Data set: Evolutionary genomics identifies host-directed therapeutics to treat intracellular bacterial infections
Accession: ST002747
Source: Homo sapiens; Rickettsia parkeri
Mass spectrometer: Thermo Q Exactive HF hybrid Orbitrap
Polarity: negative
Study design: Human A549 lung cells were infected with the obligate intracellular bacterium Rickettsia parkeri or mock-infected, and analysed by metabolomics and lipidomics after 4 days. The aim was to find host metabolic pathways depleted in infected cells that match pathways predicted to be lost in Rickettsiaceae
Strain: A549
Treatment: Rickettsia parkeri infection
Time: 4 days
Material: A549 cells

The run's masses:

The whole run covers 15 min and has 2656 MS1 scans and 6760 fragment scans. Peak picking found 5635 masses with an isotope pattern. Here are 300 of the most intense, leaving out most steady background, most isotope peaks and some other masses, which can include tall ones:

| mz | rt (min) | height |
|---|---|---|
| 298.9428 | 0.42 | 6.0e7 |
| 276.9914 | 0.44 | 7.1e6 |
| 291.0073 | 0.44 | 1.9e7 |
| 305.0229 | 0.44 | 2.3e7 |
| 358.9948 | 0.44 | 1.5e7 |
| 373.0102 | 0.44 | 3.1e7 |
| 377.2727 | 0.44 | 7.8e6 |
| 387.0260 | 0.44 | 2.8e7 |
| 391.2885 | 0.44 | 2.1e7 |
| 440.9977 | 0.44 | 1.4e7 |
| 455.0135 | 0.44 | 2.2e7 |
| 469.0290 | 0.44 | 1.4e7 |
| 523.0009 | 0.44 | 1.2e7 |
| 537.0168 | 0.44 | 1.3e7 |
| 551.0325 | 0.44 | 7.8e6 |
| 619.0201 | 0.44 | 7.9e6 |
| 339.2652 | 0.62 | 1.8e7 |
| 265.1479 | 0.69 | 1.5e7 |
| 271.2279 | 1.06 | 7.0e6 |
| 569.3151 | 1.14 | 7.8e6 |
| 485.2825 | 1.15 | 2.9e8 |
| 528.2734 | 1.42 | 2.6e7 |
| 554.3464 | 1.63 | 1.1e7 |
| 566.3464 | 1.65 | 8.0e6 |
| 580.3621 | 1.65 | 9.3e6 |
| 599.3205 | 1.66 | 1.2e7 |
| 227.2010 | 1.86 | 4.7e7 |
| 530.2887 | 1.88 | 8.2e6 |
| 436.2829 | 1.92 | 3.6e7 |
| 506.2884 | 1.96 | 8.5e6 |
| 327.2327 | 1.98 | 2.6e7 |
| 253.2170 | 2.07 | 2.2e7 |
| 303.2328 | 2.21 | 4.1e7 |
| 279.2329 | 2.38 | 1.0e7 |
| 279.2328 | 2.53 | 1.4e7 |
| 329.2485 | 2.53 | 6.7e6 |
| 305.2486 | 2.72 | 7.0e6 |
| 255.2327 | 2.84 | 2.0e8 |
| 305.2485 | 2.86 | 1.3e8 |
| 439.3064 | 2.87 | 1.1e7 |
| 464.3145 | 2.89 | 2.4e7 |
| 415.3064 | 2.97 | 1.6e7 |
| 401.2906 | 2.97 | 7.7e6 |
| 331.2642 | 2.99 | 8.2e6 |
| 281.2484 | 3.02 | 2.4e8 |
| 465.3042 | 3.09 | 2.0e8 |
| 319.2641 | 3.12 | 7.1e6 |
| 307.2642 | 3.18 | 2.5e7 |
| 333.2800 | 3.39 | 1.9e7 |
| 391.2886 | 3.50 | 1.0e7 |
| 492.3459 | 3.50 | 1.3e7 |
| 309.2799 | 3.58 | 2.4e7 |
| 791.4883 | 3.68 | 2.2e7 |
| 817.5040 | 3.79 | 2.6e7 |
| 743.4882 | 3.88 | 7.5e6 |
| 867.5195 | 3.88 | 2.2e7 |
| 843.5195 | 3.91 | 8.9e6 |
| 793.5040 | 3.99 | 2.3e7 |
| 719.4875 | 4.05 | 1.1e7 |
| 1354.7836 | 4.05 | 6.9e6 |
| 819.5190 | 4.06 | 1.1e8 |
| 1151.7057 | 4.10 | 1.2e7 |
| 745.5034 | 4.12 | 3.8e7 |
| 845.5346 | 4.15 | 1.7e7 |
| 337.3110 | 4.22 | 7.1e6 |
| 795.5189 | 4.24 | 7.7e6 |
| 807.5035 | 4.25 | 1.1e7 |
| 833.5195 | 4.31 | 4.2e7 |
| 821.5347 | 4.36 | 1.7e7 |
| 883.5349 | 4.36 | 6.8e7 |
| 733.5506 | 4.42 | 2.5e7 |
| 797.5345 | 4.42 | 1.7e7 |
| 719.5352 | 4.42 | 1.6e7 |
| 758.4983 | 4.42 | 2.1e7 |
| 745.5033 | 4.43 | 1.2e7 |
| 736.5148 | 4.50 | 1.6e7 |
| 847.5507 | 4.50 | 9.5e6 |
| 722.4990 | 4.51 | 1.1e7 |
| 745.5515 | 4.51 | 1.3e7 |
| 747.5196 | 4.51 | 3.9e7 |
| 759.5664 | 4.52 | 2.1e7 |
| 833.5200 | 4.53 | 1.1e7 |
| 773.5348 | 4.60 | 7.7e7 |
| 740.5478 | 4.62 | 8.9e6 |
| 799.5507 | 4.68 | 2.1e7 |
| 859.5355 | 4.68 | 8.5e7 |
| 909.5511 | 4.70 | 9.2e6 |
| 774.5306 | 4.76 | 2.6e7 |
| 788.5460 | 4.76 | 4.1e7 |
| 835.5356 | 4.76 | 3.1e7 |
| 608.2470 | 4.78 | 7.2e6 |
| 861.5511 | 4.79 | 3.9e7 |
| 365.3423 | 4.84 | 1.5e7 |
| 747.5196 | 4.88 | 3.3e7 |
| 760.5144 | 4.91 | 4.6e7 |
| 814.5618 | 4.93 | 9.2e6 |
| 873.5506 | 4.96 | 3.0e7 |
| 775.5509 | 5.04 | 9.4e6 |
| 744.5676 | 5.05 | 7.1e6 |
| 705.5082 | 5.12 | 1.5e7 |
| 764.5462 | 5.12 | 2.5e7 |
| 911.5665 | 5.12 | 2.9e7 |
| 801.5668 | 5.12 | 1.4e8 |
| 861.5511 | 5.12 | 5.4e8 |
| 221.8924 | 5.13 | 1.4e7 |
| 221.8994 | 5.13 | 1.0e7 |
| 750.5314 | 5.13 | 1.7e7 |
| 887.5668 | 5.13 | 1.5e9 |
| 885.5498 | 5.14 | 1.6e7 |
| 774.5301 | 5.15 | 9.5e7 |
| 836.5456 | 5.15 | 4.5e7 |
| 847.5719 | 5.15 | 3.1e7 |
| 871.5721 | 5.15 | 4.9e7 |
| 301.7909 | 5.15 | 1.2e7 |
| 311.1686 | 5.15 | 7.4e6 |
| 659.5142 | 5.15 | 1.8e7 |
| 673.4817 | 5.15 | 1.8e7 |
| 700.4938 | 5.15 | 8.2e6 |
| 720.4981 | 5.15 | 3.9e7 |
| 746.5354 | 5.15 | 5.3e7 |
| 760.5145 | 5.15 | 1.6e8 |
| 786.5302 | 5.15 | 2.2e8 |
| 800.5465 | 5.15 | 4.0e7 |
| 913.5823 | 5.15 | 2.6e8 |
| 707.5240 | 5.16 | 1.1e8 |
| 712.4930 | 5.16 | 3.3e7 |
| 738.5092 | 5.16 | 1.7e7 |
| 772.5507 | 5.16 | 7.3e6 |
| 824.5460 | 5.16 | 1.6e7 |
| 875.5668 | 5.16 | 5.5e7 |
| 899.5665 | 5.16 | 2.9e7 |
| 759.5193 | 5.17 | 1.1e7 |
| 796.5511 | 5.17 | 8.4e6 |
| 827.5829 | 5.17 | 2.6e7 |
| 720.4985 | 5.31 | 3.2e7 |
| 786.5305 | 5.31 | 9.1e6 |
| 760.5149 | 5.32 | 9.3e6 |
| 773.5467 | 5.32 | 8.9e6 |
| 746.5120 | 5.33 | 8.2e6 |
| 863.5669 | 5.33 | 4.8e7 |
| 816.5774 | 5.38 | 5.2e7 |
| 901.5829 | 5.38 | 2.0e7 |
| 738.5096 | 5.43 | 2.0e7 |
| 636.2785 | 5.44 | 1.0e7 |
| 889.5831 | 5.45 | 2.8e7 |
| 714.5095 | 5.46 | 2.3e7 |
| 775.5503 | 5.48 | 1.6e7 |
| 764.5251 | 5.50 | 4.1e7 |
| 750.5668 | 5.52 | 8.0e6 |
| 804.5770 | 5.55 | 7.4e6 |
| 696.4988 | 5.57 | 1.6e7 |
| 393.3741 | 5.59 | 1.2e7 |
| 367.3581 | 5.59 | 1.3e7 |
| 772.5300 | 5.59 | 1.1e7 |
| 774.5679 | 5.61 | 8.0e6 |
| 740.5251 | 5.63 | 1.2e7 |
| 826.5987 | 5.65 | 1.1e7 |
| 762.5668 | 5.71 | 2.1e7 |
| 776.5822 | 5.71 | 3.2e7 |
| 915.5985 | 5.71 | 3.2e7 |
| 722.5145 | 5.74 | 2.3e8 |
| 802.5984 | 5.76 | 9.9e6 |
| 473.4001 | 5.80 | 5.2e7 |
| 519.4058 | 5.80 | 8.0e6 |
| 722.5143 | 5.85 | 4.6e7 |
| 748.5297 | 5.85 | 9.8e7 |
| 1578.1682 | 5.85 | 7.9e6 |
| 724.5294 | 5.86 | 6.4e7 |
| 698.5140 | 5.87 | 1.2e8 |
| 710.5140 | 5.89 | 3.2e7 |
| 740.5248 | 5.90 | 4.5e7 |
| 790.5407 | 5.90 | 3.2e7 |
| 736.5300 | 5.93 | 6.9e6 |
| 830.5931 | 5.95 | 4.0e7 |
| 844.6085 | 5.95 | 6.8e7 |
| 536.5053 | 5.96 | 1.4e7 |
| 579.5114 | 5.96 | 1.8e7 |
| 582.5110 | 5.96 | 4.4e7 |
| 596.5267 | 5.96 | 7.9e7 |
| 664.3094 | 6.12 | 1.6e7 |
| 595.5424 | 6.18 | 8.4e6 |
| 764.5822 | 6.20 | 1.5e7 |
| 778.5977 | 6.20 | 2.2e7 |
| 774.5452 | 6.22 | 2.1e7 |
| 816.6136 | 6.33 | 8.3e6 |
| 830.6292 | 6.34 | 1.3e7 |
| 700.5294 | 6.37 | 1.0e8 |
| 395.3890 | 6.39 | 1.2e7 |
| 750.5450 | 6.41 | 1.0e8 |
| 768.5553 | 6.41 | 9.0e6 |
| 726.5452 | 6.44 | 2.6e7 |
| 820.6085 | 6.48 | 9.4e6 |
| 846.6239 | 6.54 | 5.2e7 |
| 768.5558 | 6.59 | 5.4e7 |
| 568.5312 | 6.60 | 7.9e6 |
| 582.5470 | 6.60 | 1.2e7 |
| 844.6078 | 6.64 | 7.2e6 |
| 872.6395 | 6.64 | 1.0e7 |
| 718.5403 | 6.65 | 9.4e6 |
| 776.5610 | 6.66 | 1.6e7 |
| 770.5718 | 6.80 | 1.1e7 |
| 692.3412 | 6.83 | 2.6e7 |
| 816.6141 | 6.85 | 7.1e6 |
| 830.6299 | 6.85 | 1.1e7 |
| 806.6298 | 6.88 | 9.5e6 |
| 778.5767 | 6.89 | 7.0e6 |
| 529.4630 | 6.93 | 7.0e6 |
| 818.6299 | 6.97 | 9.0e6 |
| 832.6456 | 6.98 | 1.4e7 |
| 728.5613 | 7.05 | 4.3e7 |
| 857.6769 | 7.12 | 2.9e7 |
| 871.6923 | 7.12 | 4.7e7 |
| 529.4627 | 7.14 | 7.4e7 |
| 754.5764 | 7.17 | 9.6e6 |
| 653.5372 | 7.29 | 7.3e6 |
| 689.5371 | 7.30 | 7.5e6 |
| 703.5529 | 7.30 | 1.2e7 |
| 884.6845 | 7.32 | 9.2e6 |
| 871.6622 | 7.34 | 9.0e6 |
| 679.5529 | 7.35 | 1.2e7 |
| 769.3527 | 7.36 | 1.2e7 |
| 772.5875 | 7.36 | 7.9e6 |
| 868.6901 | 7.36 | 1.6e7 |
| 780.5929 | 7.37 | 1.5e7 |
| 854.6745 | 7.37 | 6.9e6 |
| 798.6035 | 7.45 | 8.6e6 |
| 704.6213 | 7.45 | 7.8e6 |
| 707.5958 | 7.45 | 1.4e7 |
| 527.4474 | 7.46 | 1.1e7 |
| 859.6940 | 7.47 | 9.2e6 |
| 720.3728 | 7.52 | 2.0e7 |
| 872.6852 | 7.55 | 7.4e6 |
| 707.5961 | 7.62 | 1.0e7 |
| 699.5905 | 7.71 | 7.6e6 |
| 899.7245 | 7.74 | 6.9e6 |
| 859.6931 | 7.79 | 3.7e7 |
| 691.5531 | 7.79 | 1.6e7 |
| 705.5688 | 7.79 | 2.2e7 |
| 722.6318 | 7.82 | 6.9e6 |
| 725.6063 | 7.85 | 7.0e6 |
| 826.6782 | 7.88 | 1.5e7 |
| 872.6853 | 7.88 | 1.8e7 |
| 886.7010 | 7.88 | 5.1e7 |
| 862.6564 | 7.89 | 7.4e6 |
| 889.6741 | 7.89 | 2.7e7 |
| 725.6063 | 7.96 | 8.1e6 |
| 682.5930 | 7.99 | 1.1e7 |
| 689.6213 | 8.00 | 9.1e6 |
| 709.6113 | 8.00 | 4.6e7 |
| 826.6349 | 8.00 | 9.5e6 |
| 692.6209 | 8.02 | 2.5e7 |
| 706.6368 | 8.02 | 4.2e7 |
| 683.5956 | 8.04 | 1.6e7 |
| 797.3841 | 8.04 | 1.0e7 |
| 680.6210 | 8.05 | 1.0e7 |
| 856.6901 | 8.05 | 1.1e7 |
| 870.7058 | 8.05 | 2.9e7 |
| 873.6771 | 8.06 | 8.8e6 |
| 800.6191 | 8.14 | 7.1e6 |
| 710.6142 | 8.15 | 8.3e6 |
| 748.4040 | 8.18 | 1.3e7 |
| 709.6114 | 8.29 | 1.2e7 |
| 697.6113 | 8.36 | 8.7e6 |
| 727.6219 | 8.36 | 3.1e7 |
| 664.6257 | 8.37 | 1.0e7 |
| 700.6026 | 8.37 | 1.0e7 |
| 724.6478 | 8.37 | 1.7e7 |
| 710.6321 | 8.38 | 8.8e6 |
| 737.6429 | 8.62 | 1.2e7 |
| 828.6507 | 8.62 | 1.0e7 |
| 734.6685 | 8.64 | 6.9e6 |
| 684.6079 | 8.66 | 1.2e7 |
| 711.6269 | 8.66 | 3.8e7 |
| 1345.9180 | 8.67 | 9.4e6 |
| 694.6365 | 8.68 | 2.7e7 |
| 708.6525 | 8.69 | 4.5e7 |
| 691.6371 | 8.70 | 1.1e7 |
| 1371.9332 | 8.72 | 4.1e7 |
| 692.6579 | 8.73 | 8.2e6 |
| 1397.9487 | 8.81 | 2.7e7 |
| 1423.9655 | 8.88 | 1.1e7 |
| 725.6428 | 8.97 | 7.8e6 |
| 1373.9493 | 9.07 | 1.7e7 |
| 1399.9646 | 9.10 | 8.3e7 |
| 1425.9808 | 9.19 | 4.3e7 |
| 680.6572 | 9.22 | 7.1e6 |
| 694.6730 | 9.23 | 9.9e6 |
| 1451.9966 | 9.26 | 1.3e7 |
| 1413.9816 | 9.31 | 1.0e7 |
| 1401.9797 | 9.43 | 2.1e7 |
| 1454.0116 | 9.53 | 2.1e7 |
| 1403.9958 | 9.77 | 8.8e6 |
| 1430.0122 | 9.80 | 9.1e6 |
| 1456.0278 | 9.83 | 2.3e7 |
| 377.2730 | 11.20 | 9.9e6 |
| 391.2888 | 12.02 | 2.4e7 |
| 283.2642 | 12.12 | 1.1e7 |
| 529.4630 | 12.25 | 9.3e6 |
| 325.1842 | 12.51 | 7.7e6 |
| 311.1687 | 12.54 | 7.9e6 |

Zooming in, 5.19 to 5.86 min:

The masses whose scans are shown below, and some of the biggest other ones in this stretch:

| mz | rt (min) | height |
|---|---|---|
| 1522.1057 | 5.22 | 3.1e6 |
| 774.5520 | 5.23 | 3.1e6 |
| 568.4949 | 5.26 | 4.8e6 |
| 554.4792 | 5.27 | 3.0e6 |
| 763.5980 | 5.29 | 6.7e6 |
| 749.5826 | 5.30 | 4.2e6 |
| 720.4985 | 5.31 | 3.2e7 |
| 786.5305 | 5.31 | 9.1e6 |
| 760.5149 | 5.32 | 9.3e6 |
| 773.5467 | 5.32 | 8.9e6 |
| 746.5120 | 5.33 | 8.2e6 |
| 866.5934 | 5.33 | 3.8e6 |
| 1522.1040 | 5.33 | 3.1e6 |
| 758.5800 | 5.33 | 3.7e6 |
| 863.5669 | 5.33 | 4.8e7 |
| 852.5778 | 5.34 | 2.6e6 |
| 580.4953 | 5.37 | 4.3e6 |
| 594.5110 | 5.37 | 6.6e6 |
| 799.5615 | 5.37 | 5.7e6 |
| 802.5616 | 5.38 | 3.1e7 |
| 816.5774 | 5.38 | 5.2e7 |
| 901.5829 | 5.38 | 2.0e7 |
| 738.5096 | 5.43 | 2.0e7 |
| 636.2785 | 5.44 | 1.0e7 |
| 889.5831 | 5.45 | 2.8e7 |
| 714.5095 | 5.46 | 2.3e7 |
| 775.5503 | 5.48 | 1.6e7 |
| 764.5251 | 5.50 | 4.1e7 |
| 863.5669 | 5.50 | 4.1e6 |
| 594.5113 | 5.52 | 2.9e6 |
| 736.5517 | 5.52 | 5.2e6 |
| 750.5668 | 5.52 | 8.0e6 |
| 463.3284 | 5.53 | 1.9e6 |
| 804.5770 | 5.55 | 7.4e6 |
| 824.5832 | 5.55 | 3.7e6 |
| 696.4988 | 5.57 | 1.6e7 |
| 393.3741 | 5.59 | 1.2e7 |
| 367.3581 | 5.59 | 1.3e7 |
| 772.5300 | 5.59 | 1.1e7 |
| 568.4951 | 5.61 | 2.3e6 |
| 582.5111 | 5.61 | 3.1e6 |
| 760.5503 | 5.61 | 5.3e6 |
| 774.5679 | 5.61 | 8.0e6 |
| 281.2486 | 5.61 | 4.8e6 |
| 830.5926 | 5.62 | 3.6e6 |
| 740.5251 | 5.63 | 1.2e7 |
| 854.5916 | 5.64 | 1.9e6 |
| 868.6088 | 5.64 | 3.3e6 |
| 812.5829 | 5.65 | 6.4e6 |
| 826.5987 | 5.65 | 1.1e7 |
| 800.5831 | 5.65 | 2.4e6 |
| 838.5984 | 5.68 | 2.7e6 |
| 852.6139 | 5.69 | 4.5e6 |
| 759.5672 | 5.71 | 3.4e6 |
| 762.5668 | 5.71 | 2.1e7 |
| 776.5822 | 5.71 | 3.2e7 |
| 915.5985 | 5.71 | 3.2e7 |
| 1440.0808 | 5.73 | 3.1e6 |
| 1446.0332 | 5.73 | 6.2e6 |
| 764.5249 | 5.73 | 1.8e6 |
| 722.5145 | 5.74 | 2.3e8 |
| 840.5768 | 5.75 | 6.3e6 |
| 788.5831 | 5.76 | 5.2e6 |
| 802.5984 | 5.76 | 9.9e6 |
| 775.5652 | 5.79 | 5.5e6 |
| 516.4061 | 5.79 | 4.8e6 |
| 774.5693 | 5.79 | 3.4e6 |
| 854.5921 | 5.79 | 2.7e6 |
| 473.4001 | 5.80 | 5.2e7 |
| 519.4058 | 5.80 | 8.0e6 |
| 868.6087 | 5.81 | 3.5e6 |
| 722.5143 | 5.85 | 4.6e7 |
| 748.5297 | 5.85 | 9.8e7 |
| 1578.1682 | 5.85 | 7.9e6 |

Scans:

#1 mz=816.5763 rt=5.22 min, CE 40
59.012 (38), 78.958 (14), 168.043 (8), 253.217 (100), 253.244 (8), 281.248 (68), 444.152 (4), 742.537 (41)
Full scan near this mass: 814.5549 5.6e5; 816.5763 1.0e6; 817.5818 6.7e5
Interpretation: Lipid: PC 16:1_18:1 (C42H80NO8P, [M+CH3COO]-).
Peak assignments: 168.043 C4H11NO4P-; 253.217 C16H29O2-; 281.248 C18H33O2-; 742.537 C41H77NO8P-

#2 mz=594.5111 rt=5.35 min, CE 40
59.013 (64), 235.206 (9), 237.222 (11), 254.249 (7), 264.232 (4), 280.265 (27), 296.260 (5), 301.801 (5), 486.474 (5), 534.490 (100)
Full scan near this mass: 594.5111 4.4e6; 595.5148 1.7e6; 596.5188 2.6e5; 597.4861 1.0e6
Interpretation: The ion is C36H68NO5-.
Peak assignments: 235.206 C16H27O-; 237.222 C16H29O-; 254.249 C16H32NO-; 280.265 C18H34NO-; 534.490 C34H64NO3-

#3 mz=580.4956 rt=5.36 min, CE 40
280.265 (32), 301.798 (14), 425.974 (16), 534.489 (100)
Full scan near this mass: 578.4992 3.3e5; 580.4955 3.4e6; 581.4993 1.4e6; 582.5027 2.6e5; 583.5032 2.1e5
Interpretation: The ion is C35H66NO5-.
Peak assignments: 280.265 C18H34NO-; 534.489 C34H64NO3-

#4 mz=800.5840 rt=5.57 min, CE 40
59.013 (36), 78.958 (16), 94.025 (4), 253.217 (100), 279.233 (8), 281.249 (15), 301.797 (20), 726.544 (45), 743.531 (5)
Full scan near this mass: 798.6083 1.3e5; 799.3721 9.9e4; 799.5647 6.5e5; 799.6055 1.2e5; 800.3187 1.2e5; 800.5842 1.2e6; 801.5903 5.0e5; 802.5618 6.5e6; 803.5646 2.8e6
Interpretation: C44H83NO9P-; most likely C42H80NO7P as [M+CH3COO]-. No structure assigned.
Peak assignments: 78.958 O3P-; 253.217 C16H29O2-; 279.233 C18H31O2-; 281.249 C18H33O2-; 726.544 C41H77NO7P-

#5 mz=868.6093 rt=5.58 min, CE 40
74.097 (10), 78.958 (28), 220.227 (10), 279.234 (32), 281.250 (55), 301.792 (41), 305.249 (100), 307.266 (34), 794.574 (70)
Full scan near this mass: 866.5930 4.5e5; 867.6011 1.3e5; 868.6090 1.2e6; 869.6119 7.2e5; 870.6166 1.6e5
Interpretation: Fragments are those of a phosphatidylcholine. Mass fits PC 18:1_20:3, C46H84NO8P, as [M+CH3COO]-.
Peak assignments: 74.097 C4H12N-; 78.958 O3P-; 305.249 C20H33O2-

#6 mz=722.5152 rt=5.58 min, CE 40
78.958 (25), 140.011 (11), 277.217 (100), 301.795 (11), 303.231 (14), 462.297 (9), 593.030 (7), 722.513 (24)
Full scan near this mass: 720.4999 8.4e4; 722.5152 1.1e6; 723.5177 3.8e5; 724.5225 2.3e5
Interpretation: C41H73NO7P-; most likely C41H74NO7P as [M-H]-. No structure assigned. Class: Glycerophospholipids.
Peak assignments: 78.958 O3P-; 140.011 C2H7NO4P-; 277.217 C18H29O2-; 462.297 C23H45NO6P-; 722.513 precursor

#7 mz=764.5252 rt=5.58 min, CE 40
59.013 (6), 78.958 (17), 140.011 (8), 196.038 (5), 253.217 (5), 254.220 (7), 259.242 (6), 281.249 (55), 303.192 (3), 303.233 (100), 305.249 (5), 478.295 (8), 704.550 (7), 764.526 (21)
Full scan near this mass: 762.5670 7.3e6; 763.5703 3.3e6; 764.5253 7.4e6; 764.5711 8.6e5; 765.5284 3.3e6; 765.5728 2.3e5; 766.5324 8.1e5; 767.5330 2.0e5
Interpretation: Lipid: PE 18:1_20:4 (C43H76NO8P, [M-H]-).
Peak assignments: 59.013 C2H3O2-; 78.958 O3P-; 140.011 C2H7NO4P-; 196.038 C5H11NO5P-; 253.217 C16H29O2-; 259.242 C19H31-; 281.249 C18H33O2-; 303.233 C20H31O2-; 764.526 precursor

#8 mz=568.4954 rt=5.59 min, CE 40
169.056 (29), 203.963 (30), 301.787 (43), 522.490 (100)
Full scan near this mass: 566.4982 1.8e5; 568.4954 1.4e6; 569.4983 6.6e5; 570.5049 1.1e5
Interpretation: The ion is C34H66NO5-. Some main peaks are unassigned, so the spectrum may be mixed.

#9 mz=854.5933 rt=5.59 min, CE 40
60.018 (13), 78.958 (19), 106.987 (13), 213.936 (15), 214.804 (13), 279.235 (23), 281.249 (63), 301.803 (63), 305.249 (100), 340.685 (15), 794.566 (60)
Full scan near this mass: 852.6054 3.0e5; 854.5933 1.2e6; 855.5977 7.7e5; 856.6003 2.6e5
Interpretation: Comes out with scan 5, and the two masses fit one molecule, C46H84NO8P, as [M+CH3COO]- there and [M+HCOO]- here. The fragments point to phosphatidylcholine: PC 18:1_20:3, C46H84NO8P, [M+HCOO]-. Double-bond positions are not determined.
Peak assignments: 305.249 C20H33O2-

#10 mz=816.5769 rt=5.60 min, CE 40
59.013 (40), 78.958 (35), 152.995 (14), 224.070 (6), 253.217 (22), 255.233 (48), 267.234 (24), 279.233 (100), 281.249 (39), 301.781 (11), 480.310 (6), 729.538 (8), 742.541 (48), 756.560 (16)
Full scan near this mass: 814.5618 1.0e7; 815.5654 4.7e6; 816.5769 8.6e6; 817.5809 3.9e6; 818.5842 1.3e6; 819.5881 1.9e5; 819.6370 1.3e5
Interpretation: C44H83NO10P-; most likely C42H80NO8P as [M+CH3COO]-. No structure assigned.
Peak assignments: 152.995 C3H6O5P-; 224.070 C7H15NO5P-; 253.217 C16H29O2-; 255.233 C16H31O2-; 279.233 C18H31O2-; 281.249 C18H33O2-

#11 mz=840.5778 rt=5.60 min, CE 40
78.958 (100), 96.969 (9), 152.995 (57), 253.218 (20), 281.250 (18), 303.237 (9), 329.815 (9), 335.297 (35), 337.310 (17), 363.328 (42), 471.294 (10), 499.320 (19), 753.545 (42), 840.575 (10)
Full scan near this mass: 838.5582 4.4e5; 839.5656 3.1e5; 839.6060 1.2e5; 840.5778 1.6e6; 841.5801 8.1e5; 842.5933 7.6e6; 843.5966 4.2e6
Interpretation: The fragments point to phosphatidylserine: PS 16:1_24:2, C46H84NO10P, [M-H]-.
Peak assignments: 96.969 H2O4P-; 152.995 C3H6O5P-; 253.218 C16H29O2-; 337.310 C22H41O2-; 840.575 precursor

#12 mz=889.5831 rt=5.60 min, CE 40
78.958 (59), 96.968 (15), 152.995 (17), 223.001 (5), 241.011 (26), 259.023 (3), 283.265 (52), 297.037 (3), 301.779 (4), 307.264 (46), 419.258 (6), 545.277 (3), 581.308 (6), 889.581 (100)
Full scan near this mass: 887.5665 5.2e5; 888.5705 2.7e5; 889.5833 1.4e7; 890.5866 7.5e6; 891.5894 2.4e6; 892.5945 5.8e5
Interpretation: Fragments are those of a phosphatidylinositol. Mass fits PI 18:0_20:2, C47H87O13P, as [M-H]-.
Peak assignments: 152.995 C3H6O5P-; 223.001 C6H8O7P-; 241.011 C6H10O8P-; 283.265 C18H35O2-; 297.037 C9H14O9P-; 307.264 C20H35O2-; 419.258 C28H35O3-; 581.308 C27H50O11P-; 889.581 precursor

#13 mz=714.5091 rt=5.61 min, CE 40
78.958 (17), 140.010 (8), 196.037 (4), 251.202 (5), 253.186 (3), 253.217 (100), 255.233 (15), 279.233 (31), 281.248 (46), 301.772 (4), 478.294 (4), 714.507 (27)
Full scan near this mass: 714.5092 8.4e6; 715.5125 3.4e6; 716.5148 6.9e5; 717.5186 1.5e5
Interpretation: PE 16:1_18:1, C39H74NO8P, [M-H]-; phosphatidylethanolamine by its class-specific fragments. Chain lengths come from the fragments; sn-positions and double-bond positions are open.
Peak assignments: 251.202 C16H27O2-; 253.217 C16H29O2-; 255.233 C16H31O2-; 279.233 C18H31O2-; 281.248 C18H33O2-; 478.294 C23H45NO7P-; 714.507 precursor

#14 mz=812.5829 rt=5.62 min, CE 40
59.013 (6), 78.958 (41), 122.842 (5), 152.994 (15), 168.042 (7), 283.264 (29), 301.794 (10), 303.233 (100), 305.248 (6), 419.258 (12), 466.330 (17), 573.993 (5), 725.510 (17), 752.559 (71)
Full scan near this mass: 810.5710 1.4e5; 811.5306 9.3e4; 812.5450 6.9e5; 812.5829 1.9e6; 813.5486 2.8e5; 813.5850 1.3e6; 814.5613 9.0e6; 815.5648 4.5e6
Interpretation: C45H83NO9P-; most likely C44H82NO7P as [M+HCOO]-. No structure assigned.
Peak assignments: 168.042 C4H11NO4P-; 283.264 C18H35O2-; 303.233 C20H31O2-; 305.248 C20H33O2-; 419.258 C28H35O3-; 466.330 C23H49NO6P-; 725.510 C41H74O8P-; 752.559 C43H79NO7P-

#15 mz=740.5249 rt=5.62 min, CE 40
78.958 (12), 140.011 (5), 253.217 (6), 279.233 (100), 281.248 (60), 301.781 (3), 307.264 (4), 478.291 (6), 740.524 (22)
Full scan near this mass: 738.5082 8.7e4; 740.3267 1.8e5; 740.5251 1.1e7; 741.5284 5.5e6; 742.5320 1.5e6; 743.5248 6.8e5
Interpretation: [M-H]- of PE 18:1_18:2, C41H76NO8P (rule-based lipid annotation).
Peak assignments: 140.011 C2H7NO4P-; 253.217 C16H29O2-; 279.233 C18H31O2-; 281.248 C18H33O2-; 307.264 C20H35O2-; 478.291 C23H45NO7P-; 740.524 precursor

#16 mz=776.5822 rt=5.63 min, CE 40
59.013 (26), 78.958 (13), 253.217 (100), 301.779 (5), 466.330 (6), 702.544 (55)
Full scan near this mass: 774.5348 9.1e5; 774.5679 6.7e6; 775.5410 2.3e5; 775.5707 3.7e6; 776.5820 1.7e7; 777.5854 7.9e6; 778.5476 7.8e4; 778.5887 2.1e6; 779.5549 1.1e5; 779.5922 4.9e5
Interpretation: C42H83NO9P-; most likely C40H80NO7P as [M+CH3COO]-. No structure assigned.
Peak assignments: 253.217 C16H29O2-; 466.330 C23H49NO6P-; 702.544 C39H77NO7P-

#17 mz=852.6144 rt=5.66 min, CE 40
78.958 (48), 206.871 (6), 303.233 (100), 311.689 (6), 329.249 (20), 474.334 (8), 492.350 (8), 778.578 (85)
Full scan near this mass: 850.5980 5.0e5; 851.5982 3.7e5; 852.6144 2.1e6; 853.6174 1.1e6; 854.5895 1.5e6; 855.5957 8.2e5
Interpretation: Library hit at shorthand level: PC O-38:5 | C46H84NO7P | [M+CH3COO]-.
Peak assignments: 303.233 C20H31O2-; 329.249 C22H33O2-; 474.334 C25H49NO5P-

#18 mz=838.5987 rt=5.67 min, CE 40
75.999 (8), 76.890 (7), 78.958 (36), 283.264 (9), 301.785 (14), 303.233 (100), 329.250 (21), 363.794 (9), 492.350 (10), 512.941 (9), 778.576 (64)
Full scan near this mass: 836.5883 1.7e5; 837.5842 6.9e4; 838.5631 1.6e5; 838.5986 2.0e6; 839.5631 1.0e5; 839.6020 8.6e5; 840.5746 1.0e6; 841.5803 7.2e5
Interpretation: Appears at about the same time as scan 17, and together they fit one molecule, C46H84NO7P, as [M+CH3COO]- there and [M+HCOO]- here. Likely the lipid PC O-38:5 (C46H84NO7P, [M+HCOO]-).
Peak assignments: 283.264 C18H35O2-; 303.233 C20H31O2-; 778.576 C45H81NO7P-

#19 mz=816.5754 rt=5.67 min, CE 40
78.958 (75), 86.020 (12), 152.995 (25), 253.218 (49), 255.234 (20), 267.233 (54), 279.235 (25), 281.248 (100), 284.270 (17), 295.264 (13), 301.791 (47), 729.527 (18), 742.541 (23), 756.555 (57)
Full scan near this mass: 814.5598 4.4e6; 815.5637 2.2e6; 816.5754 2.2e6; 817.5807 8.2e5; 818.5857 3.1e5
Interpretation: Tentative composition C44H83NO10P-.

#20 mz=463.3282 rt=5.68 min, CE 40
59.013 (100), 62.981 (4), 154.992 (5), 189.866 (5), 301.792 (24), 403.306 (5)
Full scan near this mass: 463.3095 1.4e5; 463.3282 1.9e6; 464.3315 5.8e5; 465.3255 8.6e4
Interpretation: Tentative composition C24H47O8-. This scan alone may not settle the call.

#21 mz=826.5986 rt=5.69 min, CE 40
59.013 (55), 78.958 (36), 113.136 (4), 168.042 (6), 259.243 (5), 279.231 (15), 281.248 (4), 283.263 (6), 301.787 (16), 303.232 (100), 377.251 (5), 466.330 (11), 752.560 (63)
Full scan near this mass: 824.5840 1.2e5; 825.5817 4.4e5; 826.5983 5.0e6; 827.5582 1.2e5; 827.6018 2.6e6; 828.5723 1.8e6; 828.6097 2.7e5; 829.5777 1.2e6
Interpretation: Elutes with scan 14, and the two masses fit one molecule, C44H82NO7P, as [M+HCOO]- there and [M+CH3COO]- here. The ion is then C46H85NO9P-.
Peak assignments: 259.243 C19H31-; 281.248 C18H33O2-; 283.263 C18H35O2-; 303.232 C20H31O2-; 466.330 C23H49NO6P-; 752.560 C43H79NO7P-

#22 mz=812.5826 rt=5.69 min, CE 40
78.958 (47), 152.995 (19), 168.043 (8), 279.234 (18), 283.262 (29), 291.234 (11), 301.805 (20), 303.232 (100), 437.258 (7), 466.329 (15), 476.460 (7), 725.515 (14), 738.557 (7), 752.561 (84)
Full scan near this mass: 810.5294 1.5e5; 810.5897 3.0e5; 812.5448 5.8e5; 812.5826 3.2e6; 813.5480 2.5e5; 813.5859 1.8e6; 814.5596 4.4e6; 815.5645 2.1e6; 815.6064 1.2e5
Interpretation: C45H83NO9P-; most likely C44H82NO7P as [M+HCOO]-. No structure assigned.

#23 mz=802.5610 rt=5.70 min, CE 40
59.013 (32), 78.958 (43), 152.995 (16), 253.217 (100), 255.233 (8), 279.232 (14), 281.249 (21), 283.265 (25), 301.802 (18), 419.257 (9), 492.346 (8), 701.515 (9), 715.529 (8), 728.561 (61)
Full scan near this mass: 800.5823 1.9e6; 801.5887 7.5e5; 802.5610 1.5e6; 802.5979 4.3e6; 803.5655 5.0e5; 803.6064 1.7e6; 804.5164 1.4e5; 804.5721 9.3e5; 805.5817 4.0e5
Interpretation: This mass peaks at the same time as that of scan 1, and together they fit one molecule, C42H80NO8P, as [M+CH3COO]- there and [M+HCOO]- here. From this scan alone: Likely the lipid PS 37:1 (C43H82NO10P, [M-H]-). The spectrum may be mixed.
Peak assignments: 152.995 C3H6O5P-; 253.217 C16H29O2-; 255.233 C16H31O2-; 279.232 C18H31O2-; 281.249 C18H33O2-; 283.265 C18H35O2-; 419.257 C21H40O6P-; 492.346 C25H51NO6P-; 715.529 C40H76O8P-

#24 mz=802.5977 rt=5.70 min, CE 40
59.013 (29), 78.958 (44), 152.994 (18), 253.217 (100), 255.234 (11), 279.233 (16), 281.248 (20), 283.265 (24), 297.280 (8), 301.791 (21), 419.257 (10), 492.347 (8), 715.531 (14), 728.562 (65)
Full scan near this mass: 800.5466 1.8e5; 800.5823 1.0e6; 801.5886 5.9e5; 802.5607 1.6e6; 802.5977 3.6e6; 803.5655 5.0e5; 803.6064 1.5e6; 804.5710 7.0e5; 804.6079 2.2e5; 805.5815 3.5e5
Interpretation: Likely the lipid PC O-34:2 (C42H82NO7P, [M+CH3COO]-).

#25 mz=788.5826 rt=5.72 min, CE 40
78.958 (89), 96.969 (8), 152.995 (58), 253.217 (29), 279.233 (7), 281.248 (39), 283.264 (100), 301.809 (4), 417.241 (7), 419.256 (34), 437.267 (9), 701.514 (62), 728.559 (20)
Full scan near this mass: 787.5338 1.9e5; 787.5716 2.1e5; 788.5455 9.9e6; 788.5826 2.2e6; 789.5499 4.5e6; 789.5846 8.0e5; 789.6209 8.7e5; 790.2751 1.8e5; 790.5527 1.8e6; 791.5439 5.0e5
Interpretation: Comes out with scan 24, and the two masses fit one molecule, C42H82NO7P, as [M+CH3COO]- there and [M+HCOO]- here. So this ion is probably C43H83NO9P-.
Peak assignments: 96.969 H2O4P-; 152.995 C3H6O5P-; 253.217 C16H29O2-; 279.233 C18H31O2-; 281.248 C18H33O2-; 283.264 C18H35O2-; 417.241 C21H38O6P-; 419.256 C21H40O6P-; 437.267 C21H42O7P-; 728.559 C41H79NO7P-

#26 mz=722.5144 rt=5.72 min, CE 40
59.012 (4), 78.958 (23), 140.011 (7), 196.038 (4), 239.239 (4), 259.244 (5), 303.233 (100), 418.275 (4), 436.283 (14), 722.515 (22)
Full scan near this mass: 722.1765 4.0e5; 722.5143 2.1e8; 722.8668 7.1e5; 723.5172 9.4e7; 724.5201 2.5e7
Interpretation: The ion is C41H73NO7P-.
Peak assignments: 140.011 C2H7NO4P-; 196.038 C5H11NO5P-; 303.233 C20H31O2-; 436.283 C21H43NO6P-; 722.515 precursor

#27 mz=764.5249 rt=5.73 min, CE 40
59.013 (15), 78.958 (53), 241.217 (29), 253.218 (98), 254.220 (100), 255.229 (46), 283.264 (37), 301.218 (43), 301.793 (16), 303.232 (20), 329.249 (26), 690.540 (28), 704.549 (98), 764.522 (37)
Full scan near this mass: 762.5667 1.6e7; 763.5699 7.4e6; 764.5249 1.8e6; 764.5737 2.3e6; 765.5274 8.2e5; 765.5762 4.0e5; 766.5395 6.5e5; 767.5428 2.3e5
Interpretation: The ion is C43H75NO8P-. The spectrum may be mixed.

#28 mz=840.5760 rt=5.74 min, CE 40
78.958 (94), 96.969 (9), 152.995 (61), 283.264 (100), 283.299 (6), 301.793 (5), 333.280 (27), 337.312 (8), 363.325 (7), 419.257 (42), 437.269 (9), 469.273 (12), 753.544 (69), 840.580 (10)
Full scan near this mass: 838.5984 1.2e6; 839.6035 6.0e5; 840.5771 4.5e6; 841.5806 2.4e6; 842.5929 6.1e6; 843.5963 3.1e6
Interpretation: Level 3: PS 18:0_22:3 | C46H84NO10P | [M-H]-.
Peak assignments: 96.969 H2O4P-; 152.995 C3H6O5P-; 283.264 C18H35O2-; 283.299 C19H39O-; 337.312 C22H41O2-; 363.325 C24H43O2-; 419.257 C21H40O6P-; 437.269 C28H37O4-; 753.544 C43H78O8P-; 840.580 precursor

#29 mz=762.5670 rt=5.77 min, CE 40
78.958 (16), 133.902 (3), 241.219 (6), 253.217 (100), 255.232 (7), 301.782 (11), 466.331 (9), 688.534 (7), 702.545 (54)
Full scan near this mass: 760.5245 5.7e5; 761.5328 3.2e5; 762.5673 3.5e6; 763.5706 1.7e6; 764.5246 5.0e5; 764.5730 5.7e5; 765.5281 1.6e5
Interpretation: Comes out with scan 16, and together they fit one molecule, C40H80NO7P, as [M+CH3COO]- there and [M+HCOO]- here. A weak lead: PC O-32:1, C40H80NO7P, [M+HCOO]-.
Peak assignments: 253.217 C16H29O2-; 255.232 C16H31O2-; 702.545 C39H77NO7P-

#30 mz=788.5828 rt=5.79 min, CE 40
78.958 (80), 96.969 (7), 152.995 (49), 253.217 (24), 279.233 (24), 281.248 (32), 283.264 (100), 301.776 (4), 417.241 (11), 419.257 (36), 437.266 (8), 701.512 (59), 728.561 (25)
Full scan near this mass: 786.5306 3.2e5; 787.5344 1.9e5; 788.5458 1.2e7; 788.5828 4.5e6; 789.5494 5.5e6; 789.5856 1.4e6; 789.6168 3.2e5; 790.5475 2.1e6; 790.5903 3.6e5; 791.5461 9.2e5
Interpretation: Elutes with scan 24, and together they fit one molecule, C42H82NO7P, as [M+CH3COO]- there and [M+HCOO]- here. That would make the ion C43H83NO9P-.
Peak assignments: 96.969 H2O4P-; 152.995 C3H6O5P-; 253.217 C16H29O2-; 279.233 C18H31O2-; 281.248 C18H33O2-; 283.264 C18H35O2-; 417.241 C21H38O6P-; 437.266 C21H42O7P-; 701.512 C39H74O8P-; 728.561 C41H79NO7P-

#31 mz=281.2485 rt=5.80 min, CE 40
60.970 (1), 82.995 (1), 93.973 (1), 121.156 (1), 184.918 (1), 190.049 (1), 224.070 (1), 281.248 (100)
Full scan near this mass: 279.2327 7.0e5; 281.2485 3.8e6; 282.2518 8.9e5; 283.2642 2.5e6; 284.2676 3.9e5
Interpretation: Tentative composition C18H33O2-. This scan alone may not settle the call.

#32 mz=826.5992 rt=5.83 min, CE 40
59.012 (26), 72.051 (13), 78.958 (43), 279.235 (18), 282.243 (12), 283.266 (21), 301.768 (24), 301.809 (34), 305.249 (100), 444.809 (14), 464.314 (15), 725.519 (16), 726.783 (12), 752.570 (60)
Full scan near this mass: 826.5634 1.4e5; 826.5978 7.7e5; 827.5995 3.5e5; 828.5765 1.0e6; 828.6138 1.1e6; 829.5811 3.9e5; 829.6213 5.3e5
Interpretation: This mass peaks at the same time as that of scan 14, and together they fit one molecule, C44H82NO7P, as [M+HCOO]- there and [M+CH3COO]- here. That would make the ion C46H85NO9P-.

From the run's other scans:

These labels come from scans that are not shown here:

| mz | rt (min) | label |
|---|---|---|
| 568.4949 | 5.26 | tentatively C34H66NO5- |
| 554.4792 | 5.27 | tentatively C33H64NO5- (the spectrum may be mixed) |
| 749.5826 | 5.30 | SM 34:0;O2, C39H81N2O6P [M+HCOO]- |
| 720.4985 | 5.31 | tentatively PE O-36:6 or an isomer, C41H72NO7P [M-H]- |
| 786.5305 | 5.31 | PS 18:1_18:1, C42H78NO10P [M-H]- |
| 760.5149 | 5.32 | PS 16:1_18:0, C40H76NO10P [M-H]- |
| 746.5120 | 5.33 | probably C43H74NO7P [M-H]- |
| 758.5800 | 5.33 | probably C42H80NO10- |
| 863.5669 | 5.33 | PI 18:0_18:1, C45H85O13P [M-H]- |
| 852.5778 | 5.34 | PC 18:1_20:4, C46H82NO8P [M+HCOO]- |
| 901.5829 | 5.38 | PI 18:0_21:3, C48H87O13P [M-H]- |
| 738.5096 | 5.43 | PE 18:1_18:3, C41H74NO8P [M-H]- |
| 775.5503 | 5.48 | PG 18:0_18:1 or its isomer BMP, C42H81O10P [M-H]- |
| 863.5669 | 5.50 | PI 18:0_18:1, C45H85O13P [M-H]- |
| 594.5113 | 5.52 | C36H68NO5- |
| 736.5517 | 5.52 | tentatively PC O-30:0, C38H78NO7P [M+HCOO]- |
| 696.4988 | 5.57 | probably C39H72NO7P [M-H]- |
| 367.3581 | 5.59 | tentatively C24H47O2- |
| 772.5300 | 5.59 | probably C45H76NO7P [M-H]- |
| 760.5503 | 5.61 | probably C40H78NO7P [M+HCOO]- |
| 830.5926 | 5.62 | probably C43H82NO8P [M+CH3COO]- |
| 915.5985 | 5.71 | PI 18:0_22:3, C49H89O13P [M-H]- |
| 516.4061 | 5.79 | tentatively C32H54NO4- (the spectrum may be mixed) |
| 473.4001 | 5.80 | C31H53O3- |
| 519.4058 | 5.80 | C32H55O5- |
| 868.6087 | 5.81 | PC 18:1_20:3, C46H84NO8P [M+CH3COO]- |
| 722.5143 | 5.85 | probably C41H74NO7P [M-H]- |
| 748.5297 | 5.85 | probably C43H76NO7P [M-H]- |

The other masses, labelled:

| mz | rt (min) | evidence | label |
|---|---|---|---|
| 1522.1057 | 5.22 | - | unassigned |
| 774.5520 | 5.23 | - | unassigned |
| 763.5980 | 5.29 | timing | probably [M+CH3COO]- of the molecule that gives 749.5826 (SM 34:0;O2) |
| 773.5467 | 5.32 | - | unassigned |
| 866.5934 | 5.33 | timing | probably [M+CH3COO]- of the molecule that gives 852.5778 (PC 18:1_20:4) |
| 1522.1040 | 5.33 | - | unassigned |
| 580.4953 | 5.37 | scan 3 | C35H66NO5- |
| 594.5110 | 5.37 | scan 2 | C36H68NO5- |
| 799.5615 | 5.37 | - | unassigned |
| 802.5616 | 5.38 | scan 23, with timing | likely PS 37:1, C43H82NO10P [M-H]- (the spectrum may be mixed), though it may just be [M+HCOO]- of the molecule that gives 816.5774 (PC 16:1_18:1) |
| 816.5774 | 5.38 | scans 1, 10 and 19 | PC 16:1_18:1, C42H80NO8P [M+CH3COO]- |
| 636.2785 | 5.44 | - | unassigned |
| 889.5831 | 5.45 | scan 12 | PI 18:0_20:2, C47H87O13P [M-H]- |
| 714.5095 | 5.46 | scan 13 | PE 16:1_18:1, C39H74NO8P [M-H]- |
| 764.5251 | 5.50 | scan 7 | PE 18:1_20:4, C43H76NO8P [M-H]- |
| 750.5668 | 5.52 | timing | probably [M+CH3COO]- of the molecule that gives 736.5517 (tentatively PC O-30:0) |
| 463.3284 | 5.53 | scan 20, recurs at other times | tentatively C24H47O8- (perhaps background, or a peak's tail) |
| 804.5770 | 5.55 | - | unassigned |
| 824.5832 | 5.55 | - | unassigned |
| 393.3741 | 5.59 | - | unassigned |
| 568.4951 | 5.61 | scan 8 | probably C34H66NO5- (the spectrum may be mixed) |
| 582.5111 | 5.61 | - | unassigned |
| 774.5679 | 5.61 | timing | probably [M+CH3COO]- of the molecule that gives 760.5503 (C40H78NO7P) |
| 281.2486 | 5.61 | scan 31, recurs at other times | tentatively C18H33O2- (perhaps background, or a peak's tail) |
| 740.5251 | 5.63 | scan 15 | PE 18:1_18:2, C41H76NO8P [M-H]- |
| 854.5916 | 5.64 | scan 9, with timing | probably [M+HCOO]- of the molecule that gives 868.6088 (PC 18:1_20:3) |
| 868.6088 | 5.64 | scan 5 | PC 18:1_20:3, C46H84NO8P [M+CH3COO]- |
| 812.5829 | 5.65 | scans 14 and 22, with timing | probably [M+HCOO]- of the molecule that gives 826.5987 (C44H82NO7P) |
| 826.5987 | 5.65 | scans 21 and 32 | probably C44H82NO7P [M+CH3COO]- |
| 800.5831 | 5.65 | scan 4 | probably C42H80NO7P [M+CH3COO]- |
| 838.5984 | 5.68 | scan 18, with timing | probably [M+HCOO]- of the molecule that gives 852.6139 (putatively PC O-38:5) |
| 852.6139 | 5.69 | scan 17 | putatively PC O-38:5, C46H84NO7P [M+CH3COO]- |
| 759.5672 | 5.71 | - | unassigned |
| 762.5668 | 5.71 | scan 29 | tentatively PC O-32:1, C40H80NO7P [M+HCOO]- |
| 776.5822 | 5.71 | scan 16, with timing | probably [M+CH3COO]- of the molecule that gives 762.5668 (tentatively PC O-32:1) |
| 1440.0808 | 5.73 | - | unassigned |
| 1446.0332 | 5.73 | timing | probably [2M-H]- of the molecule that gives 722.5145 (C41H74NO7P) |
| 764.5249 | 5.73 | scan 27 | probably C43H75NO8P- (the spectrum may be mixed) |
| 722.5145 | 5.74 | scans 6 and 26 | probably C41H74NO7P [M-H]- |
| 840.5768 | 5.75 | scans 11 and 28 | PS 16:1_24:2, C46H84NO10P [M-H]- |
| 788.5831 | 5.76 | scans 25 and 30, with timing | probably [M+HCOO]- of the molecule that gives 802.5984 (likely PC O-34:2) |
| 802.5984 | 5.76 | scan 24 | likely PC O-34:2, C42H82NO7P [M+CH3COO]- |
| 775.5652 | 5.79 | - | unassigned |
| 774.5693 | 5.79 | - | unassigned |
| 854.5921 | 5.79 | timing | probably [M+HCOO]- of the molecule that gives 868.6087 (PC 18:1_20:3) |
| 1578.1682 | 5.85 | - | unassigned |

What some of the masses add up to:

- At 5.30 min, 2 masses probably come from one molecule, SM 34:0;O2 (C39H81N2O6P): 749.5826 [M+HCOO]- and 763.5980 [M+CH3COO]-.
- At 5.34 min, 2 masses probably come from one molecule, PC 18:1_20:4 (C46H82NO8P): 852.5778 [M+HCOO]- and 866.5934 [M+CH3COO]-.
- At 5.52 min, 2 masses probably come from one molecule, tentatively PC O-30:0 (C38H78NO7P): 736.5517 [M+HCOO]- and 750.5668 [M+CH3COO]-.
- At 5.61 min, 2 masses probably come from one molecule, C40H78NO7P: 760.5503 [M+HCOO]- and 774.5679 [M+CH3COO]-.
- At 5.64 min, 2 masses probably come from one molecule, PC 18:1_20:3 (C46H84NO8P): 868.6088 [M+CH3COO]- and 854.5916 [M+HCOO]-.
- At 5.65 min, 2 masses probably come from one molecule, C44H82NO7P: 826.5987 [M+CH3COO]- and 812.5829 [M+HCOO]-.
- At 5.69 min, 2 masses probably come from one molecule, putatively PC O-38:5 (C46H84NO7P): 852.6139 [M+CH3COO]- and 838.5984 [M+HCOO]-.
- At 5.71 min, 2 masses probably come from one molecule, tentatively PC O-32:1 (C40H80NO7P): 762.5668 [M+HCOO]- and 776.5822 [M+CH3COO]-.
- At 5.74 min, 2 masses probably come from one molecule, C41H74NO7P: 722.5145 [M-H]- and 1446.0332 [2M-H]-.
- At 5.76 min, 2 masses probably come from one molecule, likely PC O-34:2 (C42H82NO7P): 802.5984 [M+CH3COO]- and 788.5831 [M+HCOO]-.
- At 5.81 min, 2 masses probably come from one molecule, PC 18:1_20:3 (C46H84NO8P): 868.6087 [M+CH3COO]- and 854.5921 [M+HCOO]-.